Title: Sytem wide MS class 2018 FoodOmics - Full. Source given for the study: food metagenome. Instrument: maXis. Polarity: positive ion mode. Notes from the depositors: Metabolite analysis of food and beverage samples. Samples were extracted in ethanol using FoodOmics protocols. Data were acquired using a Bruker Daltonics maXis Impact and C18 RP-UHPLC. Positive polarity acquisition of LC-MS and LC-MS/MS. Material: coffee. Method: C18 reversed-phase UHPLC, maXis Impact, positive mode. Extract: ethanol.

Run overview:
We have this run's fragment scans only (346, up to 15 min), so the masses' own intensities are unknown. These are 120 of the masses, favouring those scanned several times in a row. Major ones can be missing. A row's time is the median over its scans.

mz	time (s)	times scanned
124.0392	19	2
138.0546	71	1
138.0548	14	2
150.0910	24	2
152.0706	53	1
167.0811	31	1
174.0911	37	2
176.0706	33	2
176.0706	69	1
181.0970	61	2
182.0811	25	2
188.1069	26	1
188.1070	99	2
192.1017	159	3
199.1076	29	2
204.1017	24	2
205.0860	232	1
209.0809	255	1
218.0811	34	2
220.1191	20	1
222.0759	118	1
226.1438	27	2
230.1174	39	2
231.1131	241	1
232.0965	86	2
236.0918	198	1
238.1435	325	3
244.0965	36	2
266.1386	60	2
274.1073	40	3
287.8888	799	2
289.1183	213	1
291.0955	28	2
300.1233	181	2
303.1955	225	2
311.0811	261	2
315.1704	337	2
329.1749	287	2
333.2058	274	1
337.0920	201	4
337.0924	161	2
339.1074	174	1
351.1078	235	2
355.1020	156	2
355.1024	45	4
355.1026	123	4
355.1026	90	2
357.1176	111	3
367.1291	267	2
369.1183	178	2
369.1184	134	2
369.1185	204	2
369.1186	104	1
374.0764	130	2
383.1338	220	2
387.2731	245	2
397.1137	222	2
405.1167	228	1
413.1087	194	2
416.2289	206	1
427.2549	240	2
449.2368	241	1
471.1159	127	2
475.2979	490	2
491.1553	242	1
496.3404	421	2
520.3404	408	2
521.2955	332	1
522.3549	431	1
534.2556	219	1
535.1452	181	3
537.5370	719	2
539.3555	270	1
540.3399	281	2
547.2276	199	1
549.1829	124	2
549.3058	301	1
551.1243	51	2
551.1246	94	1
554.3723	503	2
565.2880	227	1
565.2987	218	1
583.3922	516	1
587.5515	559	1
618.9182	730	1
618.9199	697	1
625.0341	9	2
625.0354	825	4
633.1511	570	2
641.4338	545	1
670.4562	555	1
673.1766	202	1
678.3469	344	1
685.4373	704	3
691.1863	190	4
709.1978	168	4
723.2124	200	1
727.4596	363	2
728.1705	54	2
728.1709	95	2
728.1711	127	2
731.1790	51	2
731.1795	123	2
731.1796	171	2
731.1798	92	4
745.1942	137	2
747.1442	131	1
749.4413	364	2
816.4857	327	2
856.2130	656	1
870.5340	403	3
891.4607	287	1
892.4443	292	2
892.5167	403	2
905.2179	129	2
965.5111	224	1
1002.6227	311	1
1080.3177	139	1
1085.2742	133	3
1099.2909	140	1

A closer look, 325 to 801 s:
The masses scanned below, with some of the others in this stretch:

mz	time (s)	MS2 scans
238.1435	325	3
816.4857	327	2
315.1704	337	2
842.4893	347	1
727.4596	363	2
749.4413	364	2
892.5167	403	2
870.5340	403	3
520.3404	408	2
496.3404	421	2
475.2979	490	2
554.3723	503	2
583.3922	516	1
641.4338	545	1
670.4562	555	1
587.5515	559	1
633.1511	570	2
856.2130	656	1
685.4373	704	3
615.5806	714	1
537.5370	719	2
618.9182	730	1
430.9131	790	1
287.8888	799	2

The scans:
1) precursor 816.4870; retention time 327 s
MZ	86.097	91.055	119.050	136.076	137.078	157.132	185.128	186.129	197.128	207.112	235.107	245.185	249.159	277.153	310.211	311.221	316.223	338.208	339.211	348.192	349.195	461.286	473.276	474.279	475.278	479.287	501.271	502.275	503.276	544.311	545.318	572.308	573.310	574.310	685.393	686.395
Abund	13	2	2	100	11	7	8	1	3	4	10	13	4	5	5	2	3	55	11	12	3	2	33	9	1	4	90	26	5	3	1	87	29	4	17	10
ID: C41H66N7O10+; most likely C41H65N7O10 as [M+H]+. No structure assigned.
Peak formulas, by exact mass:
- 86.097 = C5H12N+
- 136.076 = C8H10NO+
- 185.128 = C9H17N2O2+
- 207.112 = C11H15N2O2+
- 235.107 = C12H15N2O3+
- 245.185 = C12H25N2O3+
- 310.211 = C16H28N3O3+
- 572.308 = C29H42N5O7+

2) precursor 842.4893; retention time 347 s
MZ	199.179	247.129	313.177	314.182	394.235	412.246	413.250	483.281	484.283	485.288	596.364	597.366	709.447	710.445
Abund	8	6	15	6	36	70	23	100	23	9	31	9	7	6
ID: Tentative composition C39H68N7O13+.
Peak formulas, by exact mass:
- 313.177 = C16H21N6O+
- 710.445 = C34H60N7O9+ (loss of C5H8O4)

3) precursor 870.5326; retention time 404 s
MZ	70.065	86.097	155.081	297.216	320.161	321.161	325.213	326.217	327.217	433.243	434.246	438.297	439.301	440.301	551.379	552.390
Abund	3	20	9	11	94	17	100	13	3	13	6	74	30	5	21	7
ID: Tentative composition C45H72N7O10+.
Peak formulas, by exact mass:
- 86.097 = C5H12N+
- 155.081 = C7H11N2O2+

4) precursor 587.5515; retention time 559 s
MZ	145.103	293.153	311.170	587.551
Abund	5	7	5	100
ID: Tentative composition C36H72N2NaO2+. This ion alone may not settle the call.

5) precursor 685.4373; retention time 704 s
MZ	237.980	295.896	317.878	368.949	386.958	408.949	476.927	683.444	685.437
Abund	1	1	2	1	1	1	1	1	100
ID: Composition C42H63NaO4P+; not identified further. This ion alone may not settle the call.

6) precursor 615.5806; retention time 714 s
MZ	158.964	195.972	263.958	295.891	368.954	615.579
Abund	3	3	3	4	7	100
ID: Reads as inorganic or metal-containing ion.

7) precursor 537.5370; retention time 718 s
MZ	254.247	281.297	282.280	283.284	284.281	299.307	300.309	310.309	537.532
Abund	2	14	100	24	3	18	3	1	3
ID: Tentatively N-[2-(hexadecanoylamino)ethyl]hexadecanamide, CCCCCCCCCCCCCCCC(=O)NCCNC(=O)CCCCCCCCCCCCCCC or a related isomer (C34H68N2O2, [M+H]+). Class: Fatty Acyls. This scan alone may not settle the call.
Peak formulas, by exact mass:
- 282.280 = C18H36NO+
- 537.532 = C34H69N2O2+ (precursor)

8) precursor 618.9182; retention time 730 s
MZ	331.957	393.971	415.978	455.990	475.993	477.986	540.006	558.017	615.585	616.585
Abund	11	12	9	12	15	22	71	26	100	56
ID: Reads as inorganic or metal-containing ion. This scan alone may not settle the call.

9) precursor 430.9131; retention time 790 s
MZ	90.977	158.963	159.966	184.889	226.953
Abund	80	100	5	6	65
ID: Reads as salt cluster ion.

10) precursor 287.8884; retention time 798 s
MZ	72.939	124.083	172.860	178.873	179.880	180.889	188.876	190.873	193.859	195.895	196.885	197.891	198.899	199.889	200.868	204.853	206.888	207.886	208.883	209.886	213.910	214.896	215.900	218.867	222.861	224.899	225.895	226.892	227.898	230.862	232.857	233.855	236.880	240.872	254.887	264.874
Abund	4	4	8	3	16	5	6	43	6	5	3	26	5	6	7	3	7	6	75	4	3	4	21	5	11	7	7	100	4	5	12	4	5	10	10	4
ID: Reads as inorganic or metal-containing ion.

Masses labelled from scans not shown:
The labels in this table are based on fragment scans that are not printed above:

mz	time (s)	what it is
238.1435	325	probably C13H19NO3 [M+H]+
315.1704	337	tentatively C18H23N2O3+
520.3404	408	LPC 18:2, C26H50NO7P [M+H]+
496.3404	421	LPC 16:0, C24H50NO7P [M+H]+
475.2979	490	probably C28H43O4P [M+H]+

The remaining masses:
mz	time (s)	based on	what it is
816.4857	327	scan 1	probably C41H65N7O10 [M+H]+
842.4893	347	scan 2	tentatively C39H68N7O13+
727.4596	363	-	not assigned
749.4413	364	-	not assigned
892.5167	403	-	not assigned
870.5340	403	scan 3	tentatively C45H72N7O10+
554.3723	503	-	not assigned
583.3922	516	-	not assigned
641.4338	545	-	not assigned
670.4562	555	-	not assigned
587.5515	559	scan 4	tentatively C36H72N2NaO2+
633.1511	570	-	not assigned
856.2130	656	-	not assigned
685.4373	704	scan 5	probably C42H63NaO4P+
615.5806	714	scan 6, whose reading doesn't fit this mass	not assigned
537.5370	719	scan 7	tentatively N-[2-(hexadecanoylamino)ethyl]hexadecanamide or an isomer, C34H68N2O2 [M+H]+, usually a lab contaminant
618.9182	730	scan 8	probably an inorganic or metal-containing ion
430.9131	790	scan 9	probably a salt cluster ion
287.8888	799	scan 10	probably an inorganic or metal-containing ion